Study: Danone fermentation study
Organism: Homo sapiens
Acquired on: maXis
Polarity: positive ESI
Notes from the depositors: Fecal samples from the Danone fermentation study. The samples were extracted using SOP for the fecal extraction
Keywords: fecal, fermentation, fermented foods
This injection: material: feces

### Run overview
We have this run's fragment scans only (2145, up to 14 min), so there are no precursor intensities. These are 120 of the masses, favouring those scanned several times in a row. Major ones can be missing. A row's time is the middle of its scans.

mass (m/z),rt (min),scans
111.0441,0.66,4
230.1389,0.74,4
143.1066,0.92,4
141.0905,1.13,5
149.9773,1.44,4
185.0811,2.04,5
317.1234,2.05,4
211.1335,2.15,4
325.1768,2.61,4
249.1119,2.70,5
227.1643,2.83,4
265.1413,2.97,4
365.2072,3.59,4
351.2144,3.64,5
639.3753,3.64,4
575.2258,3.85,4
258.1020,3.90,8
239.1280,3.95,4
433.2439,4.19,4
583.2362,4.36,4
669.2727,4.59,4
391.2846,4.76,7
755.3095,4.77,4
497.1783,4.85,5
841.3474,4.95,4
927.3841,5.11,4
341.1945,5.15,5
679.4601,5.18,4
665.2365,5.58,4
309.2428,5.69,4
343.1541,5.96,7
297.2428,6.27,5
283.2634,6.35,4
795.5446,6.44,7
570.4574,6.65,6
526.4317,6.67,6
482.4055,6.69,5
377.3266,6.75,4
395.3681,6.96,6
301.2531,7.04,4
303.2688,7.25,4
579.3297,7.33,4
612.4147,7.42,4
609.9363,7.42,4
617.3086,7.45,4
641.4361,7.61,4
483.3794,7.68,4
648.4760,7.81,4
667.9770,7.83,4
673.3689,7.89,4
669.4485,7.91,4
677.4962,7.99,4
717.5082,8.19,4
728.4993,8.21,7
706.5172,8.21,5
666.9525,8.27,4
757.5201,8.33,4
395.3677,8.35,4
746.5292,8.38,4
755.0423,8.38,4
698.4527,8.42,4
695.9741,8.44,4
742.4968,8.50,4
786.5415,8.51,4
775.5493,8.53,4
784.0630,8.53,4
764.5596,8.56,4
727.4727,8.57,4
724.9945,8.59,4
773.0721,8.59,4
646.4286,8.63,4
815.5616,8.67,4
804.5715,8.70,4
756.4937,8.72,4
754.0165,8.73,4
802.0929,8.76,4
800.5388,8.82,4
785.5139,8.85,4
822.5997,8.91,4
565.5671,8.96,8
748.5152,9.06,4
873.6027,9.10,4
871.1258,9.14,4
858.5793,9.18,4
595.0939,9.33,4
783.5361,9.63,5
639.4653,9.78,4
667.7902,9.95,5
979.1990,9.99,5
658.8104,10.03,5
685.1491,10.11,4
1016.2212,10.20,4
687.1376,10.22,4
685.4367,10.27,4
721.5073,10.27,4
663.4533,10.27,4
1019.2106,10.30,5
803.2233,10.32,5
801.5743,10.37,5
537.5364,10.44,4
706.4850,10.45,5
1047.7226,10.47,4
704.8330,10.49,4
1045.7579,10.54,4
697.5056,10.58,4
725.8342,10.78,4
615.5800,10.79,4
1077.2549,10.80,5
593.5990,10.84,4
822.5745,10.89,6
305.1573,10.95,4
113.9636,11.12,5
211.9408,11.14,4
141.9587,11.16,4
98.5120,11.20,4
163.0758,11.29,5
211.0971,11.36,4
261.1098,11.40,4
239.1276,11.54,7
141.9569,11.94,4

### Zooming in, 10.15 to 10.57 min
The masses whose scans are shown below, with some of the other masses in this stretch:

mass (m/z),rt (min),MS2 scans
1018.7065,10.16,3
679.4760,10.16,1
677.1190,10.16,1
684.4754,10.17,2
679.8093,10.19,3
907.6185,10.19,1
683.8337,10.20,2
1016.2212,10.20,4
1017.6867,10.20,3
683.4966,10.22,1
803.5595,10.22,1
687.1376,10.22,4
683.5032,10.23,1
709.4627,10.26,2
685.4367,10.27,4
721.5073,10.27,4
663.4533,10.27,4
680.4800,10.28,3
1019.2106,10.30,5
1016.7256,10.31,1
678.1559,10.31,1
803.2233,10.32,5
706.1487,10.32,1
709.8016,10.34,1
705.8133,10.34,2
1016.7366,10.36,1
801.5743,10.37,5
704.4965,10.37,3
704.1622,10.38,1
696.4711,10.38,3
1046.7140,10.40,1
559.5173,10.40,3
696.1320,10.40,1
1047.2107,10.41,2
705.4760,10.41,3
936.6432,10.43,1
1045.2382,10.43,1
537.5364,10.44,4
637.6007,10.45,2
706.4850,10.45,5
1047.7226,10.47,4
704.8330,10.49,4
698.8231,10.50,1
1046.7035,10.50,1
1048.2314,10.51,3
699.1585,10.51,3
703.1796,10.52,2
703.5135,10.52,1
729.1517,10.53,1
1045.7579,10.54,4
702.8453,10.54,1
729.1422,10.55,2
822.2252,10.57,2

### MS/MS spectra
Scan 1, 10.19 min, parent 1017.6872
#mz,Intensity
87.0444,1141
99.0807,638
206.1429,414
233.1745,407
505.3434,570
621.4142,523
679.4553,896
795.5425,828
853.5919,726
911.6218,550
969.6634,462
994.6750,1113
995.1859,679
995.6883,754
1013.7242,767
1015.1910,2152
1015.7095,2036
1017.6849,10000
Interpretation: By mass alone: 99.0807 C6H11O+, 87.0444 C4H7O2+. No formula scored well. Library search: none.

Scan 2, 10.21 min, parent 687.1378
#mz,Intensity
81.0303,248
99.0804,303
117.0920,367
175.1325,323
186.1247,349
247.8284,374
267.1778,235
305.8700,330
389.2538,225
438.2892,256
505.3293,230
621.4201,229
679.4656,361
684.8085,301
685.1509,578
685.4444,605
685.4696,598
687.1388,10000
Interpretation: By mass alone: 99.0804 C6H11O+. No formula scored well. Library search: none.

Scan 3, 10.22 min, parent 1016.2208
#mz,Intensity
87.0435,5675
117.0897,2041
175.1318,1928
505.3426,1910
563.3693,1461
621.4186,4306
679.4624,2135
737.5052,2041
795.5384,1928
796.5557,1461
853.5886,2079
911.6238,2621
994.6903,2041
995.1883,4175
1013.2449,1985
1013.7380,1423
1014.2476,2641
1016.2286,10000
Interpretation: By mass alone: 87.0435 C4H7O2+. No formula scored well. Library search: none.

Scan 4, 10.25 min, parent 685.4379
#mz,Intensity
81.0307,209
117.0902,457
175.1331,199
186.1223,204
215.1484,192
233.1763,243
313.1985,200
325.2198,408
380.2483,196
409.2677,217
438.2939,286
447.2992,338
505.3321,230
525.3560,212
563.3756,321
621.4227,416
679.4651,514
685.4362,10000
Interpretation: Best ion formula, uncertain: C42H63NaO4P+. This ion alone may not settle the call.

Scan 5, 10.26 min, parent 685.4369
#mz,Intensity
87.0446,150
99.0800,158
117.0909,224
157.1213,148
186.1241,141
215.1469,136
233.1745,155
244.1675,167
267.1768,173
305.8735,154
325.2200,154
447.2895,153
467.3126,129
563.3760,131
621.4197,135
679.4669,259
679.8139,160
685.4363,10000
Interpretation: Best ion formula, uncertain: C42H63NaO4P+. This ion alone may not settle the call.

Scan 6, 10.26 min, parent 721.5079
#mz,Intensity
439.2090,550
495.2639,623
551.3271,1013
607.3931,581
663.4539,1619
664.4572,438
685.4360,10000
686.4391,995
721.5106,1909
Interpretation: Best ion formula, uncertain: C44H70N2O4P+. This ion alone may not settle the call. Some main peaks are unassigned, so the spectrum may be mixed.

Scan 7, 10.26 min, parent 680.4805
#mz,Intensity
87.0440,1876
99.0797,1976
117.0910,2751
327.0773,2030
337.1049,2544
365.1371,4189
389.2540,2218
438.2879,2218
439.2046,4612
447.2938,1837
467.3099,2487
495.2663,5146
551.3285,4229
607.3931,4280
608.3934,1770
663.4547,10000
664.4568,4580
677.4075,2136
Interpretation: Likely Tris(2,4-di-tert-butylphenyl)phosphate, CC(C)(C)c1ccc(OP(=O)(Oc2ccc(C(C)(C)C)cc2C(C)(C)C)Oc2ccc(C(C)(C)C)cc2C(C)(C)C)c(C(C)(C)C)c1 (C42H63O4P, [M+NH4]+).
Peaks:
  m/z 99.0797 C6H11O+
  m/z 327.0773 C18H16O4P+
  m/z 438.2879 C25H43O4P+•
  m/z 439.2046 C26H32O4P+
  m/z 495.2663 C30H40O4P+
  m/z 551.3285 C34H48O4P+
  m/z 607.3931 C38H56O4P+ loss of C4H11N
  m/z 663.4547 C42H64O4P+ loss of NH3
Chance of each structure for C42H63O4P [M+NH4]+:
  0.79 Tris(2,4-di-tert-butylphenyl)phosphate, CC(C)(C)c1ccc(OP(=O)(Oc2ccc(C(C)(C)C)cc2C(C)(C)C)Oc2ccc(C(C)(C)C)cc2C(C)(C)C)c(C(C)(C)C)c1
  0.21 none of these

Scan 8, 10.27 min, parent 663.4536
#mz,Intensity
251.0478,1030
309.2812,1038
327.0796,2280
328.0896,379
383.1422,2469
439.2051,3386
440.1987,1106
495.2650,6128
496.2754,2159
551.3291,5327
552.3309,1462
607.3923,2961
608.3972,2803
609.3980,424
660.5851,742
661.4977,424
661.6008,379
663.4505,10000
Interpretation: Elutes with scan 7, and together they fit one molecule, C42H63O4P, as [M+NH4]+ there and [M+H]+ here. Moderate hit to Tris(2,4-di-tert-butylphenyl)phosphate, CC(C)(C)c1ccc(OP(=O)(Oc2ccc(C(C)(C)C)cc2C(C)(C)C)Oc2ccc(C(C)(C)C)cc2C(C)(C)C)c(C(C)(C)C)c1; C42H63O4P as [M+H]+. The formula is firmer than the structure.
Peaks:
  m/z 383.1422 C22H24O4P+
  m/z 439.2051 C26H32O4P+
  m/z 495.2650 C30H40O4P+
  m/z 496.2754 C30H41O4P+•
  m/z 551.3291 C34H48O4P+
  m/z 607.3923 C38H56O4P+ loss of C4H8
  m/z 608.3972 C38H57O4P+•
  m/z 663.4505 C42H64O4P+ precursor

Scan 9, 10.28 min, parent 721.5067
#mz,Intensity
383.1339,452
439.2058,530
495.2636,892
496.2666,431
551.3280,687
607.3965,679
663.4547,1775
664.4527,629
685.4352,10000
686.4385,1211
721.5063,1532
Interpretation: Best ion formula, uncertain: C44H70N2O4P+. This ion alone may not settle the call. Some main peaks are unassigned, so the spectrum may be mixed.

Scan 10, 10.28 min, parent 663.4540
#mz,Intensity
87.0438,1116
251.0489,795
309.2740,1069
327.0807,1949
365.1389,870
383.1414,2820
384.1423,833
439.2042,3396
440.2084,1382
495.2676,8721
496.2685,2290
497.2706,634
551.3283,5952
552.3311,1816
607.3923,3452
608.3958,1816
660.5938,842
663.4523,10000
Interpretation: Appears at about the same time as scan 7, and the two masses fit one molecule, C42H63O4P, as [M+NH4]+ there and [M+H]+ here. Level 3: C42H63O4P | [M+H]+ | Tris(2,4-di-tert-butylphenyl)phosphate or isomer | CC(C)(C)c1ccc(OP(=O)(Oc2ccc(C(C)(C)C)cc2C(C)(C)C)Oc2ccc(C(C)(C)C)cc2C(C)(C)C)c(C(C)(C)C)c1.
Peaks:
  m/z 383.1414 C22H24O4P+
  m/z 439.2042 C26H32O4P+
  m/z 495.2676 C30H40O4P+
  m/z 551.3283 C34H48O4P+
  m/z 607.3923 C38H56O4P+ loss of C4H8
  m/z 608.3958 C38H57O4P+•
  m/z 663.4523 C42H64O4P+ precursor

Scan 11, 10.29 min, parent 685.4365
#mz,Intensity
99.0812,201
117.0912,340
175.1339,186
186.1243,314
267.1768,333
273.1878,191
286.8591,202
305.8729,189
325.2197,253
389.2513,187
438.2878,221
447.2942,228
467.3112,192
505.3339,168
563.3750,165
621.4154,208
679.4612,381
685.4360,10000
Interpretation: Comes out with scan 7, and together they fit one molecule, C42H63O4P, as [M+NH4]+ there and [M+Na]+ here. So this ion is probably C42H63NaO4P+.

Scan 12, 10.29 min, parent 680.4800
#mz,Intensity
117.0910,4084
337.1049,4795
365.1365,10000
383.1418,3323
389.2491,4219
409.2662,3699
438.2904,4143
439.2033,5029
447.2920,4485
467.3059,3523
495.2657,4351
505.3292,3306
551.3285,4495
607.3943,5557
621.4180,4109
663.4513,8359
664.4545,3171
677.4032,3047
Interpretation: Best ion formula, uncertain: C42H67NO4P+.

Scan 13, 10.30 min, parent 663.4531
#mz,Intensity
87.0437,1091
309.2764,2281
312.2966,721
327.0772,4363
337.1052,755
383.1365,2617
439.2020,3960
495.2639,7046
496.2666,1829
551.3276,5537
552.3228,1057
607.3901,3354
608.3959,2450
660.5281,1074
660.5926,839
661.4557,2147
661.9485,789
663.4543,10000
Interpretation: Comes out with scan 7, and the two masses fit one molecule, C42H63O4P, as [M+NH4]+ there and [M+H]+ here. Likely Tris(2,4-di-tert-butylphenyl)phosphate, CC(C)(C)c1ccc(OP(=O)(Oc2ccc(C(C)(C)C)cc2C(C)(C)C)Oc2ccc(C(C)(C)C)cc2C(C)(C)C)c(C(C)(C)C)c1 (C42H63O4P, [M+H]+). Likely class: Organic phosphoric acids and derivatives.
Peaks:
  m/z 327.0772 C18H16O4P+
  m/z 439.2020 C26H32O4P+
  m/z 495.2639 C30H40O4P+
  m/z 551.3276 C34H48O4P+
  m/z 607.3901 C38H56O4P+ loss of C4H8
  m/z 608.3959 C38H57O4P+•
  m/z 663.4543 C42H64O4P+ precursor
Chance of each structure for C42H63O4P [M+H]+:
  0.77 Tris(2,4-di-tert-butylphenyl)phosphate, CC(C)(C)c1ccc(OP(=O)(Oc2ccc(C(C)(C)C)cc2C(C)(C)C)Oc2ccc(C(C)(C)C)cc2C(C)(C)C)c(C(C)(C)C)c1
  0.23 none of these

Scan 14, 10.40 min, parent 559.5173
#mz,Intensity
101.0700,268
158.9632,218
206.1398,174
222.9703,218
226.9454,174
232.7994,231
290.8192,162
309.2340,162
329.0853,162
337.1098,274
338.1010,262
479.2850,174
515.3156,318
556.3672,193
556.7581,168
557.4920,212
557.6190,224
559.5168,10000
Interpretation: Ion formula C34H68N2NaO2+; adduct and structure open. This ion alone may not settle the call.

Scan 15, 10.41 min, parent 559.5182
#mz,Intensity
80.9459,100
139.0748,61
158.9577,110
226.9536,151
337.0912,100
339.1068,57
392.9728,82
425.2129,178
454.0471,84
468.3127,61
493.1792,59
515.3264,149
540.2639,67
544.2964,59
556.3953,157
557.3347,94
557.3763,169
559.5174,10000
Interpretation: Ion formula C34H68N2NaO2+; adduct and structure open. This ion alone may not settle the call.

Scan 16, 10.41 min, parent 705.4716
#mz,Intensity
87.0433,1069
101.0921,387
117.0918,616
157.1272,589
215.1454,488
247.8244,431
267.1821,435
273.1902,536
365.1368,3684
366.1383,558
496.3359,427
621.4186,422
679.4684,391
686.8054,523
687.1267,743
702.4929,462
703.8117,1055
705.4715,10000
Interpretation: By mass alone: 117.0918 C6H13O2+, 87.0433 C4H7O2+. No formula scored well. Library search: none.

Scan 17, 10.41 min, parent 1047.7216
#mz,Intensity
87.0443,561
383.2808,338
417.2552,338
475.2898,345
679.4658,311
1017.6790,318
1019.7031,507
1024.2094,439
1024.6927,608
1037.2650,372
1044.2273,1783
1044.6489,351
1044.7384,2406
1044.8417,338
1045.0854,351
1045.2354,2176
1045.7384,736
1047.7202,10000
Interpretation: By mass alone: 87.0443 C4H7O2+. No formula scored well. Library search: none.

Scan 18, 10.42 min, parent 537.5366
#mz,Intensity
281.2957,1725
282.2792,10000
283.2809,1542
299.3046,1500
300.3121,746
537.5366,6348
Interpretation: Tentatively N-[2-(hexadecanoylamino)ethyl]hexadecanamide, CCCCCCCCCCCCCCCC(=O)NCCNC(=O)CCCCCCCCCCCCCCC or a related isomer (C34H68N2O2, [M+H]+). Likely class: Fatty Acyls.
Peaks:
  m/z 281.2957 C18H37N2+
  m/z 282.2792 C18H36NO+
  m/z 299.3046 C18H39N2O+
  m/z 537.5366 C34H69N2O2+ precursor

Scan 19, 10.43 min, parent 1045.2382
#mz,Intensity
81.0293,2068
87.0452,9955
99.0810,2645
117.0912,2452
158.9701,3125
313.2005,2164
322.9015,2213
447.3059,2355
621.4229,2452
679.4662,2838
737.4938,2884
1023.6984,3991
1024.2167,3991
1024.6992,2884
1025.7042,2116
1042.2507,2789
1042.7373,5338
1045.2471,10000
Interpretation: By mass alone: 117.0912 C6H13O2+, 99.0810 C6H11O+. No formula scored well. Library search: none.

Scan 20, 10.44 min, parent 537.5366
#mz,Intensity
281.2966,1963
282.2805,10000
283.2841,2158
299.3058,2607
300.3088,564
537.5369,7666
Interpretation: Ion formula C34H69N2O2+; adduct and structure open. This scan alone may not settle the call.

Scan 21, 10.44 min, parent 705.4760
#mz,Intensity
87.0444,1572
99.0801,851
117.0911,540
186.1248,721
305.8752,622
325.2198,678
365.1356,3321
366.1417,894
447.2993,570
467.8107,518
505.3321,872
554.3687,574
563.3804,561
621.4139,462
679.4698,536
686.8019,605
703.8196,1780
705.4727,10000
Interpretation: By mass alone: 117.0911 C6H13O2+, 87.0444 C4H7O2+. No formula scored well. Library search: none.

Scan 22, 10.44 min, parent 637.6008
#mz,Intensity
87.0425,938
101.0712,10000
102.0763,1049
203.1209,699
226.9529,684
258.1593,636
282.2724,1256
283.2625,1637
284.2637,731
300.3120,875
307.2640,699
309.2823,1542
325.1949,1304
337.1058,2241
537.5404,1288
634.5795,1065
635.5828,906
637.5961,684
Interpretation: Likely inorganic or metal-containing ion. This scan alone may not settle the call.

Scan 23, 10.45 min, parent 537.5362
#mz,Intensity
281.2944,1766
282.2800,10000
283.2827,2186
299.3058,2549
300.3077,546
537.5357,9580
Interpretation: Tentatively N-[2-(hexadecanoylamino)ethyl]hexadecanamide, CCCCCCCCCCCCCCCC(=O)NCCNC(=O)CCCCCCCCCCCCCCC or a related isomer (C34H68N2O2, [M+H]+).
Peaks:
  m/z 281.2944 C18H37N2+
  m/z 282.2800 C18H36NO+
  m/z 299.3058 C18H39N2O+
  m/z 537.5357 C34H69N2O2+ precursor

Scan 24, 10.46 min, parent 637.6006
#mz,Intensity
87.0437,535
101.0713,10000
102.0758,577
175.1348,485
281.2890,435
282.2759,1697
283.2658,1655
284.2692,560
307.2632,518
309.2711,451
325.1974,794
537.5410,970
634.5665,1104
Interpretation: Likely inorganic or metal-containing ion. This scan alone may not settle the call.

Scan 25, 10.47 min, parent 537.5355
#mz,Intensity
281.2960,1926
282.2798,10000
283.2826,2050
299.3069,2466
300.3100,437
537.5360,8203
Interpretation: Tentatively N-[2-(hexadecanoylamino)ethyl]hexadecanamide, CCCCCCCCCCCCCCCC(=O)NCCNC(=O)CCCCCCCCCCCCCCC or a related isomer (C34H68N2O2, [M+H]+). Likely class: Fatty Acyls.
Peaks:
  m/z 281.2960 C18H37N2+
  m/z 282.2798 C18H36NO+
  m/z 299.3069 C18H39N2O+
  m/z 537.5360 C34H69N2O2+ precursor

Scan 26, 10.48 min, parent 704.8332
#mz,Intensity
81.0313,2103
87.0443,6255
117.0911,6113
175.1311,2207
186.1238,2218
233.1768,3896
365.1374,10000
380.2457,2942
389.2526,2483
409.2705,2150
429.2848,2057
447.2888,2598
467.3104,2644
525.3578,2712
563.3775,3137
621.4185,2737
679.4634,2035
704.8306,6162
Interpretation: By mass alone: 117.0911 C6H13O2+, 87.0443 C4H7O2+. No formula scored well. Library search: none.

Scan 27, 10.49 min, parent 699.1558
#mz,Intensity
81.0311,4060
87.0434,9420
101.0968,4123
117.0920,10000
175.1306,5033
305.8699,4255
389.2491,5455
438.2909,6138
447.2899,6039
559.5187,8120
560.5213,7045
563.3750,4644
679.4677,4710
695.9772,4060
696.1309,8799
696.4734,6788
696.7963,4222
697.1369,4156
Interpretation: By mass alone: 101.0968 C6H13O+, 87.0434 C4H7O2+. No formula scored well. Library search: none.

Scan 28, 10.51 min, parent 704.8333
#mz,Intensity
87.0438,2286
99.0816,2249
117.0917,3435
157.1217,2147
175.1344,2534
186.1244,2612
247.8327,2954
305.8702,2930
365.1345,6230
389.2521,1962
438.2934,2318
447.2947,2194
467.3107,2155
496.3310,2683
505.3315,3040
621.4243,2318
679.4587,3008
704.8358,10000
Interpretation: By mass alone: 117.0917 C6H13O2+, 87.0438 C4H7O2+. No formula scored well. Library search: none.

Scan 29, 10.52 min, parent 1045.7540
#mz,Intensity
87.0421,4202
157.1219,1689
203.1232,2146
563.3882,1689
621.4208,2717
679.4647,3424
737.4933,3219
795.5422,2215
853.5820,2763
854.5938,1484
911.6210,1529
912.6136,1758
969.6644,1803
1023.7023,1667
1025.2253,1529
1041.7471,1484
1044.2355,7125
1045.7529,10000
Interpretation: No formula scored well. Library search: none.

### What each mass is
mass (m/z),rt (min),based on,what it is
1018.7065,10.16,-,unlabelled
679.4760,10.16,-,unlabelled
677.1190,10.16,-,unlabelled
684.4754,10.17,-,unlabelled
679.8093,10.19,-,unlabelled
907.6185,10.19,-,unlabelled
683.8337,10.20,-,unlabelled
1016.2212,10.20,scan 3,unlabelled
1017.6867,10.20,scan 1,unlabelled
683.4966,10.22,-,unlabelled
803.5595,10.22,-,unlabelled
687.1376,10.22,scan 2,unlabelled
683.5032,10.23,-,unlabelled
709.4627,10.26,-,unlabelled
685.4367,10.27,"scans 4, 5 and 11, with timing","probably [M+Na]+ of the molecule that gives 663.4533 (likely Tris(2,4-di-tert-butylphenyl)phosphate), usually a lab contaminant"
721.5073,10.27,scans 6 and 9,tentatively C44H70N2O4P+ (the spectrum may be mixed)
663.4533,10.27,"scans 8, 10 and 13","likely Tris(2,4-di-tert-butylphenyl)phosphate, C42H63O4P [M+H]+, usually a lab contaminant"
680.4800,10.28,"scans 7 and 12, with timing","probably [M+NH4]+ of the molecule that gives 663.4533 (likely Tris(2,4-di-tert-butylphenyl)phosphate), usually a lab contaminant"
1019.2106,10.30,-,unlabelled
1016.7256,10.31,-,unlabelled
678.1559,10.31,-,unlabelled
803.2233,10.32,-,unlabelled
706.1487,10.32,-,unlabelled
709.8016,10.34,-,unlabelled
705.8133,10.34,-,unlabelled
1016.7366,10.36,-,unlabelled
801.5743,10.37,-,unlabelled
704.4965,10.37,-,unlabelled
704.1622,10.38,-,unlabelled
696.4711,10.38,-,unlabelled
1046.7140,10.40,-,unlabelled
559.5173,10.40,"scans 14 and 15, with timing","probably [M+Na]+ of the molecule that gives 537.5364 (tentatively N-[2-(hexadecanoylamino)ethyl]hexadecanamide or an isomer), usually a lab contaminant"
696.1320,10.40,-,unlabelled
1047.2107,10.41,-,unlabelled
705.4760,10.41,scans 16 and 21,unlabelled
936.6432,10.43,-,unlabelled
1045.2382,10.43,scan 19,unlabelled
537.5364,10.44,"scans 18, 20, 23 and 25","tentatively N-[2-(hexadecanoylamino)ethyl]hexadecanamide or an isomer, C34H68N2O2 [M+H]+, usually a lab contaminant"
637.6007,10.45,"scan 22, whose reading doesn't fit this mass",unlabelled
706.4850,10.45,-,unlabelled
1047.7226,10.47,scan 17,unlabelled
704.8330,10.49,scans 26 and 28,unlabelled
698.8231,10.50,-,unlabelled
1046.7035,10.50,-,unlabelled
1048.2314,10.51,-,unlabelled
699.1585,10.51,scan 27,unlabelled
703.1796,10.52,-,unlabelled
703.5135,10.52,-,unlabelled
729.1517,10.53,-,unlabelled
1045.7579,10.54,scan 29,unlabelled
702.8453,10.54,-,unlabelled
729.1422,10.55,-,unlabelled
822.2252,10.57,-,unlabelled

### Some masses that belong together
- At 10.27 min, 3 masses probably come from one molecule, likely Tris(2,4-di-tert-butylphenyl)phosphate (C42H63O4P), usually a lab contaminant: 663.4533 [M+H]+, 685.4367 [M+Na]+ and 680.4800 [M+NH4]+.
- At 10.44 min, 2 masses probably come from one molecule, tentatively N-[2-(hexadecanoylamino)ethyl]hexadecanamide or an isomer (C34H68N2O2), usually a lab contaminant: 537.5364 [M+H]+ and 559.5173 [M+Na]+.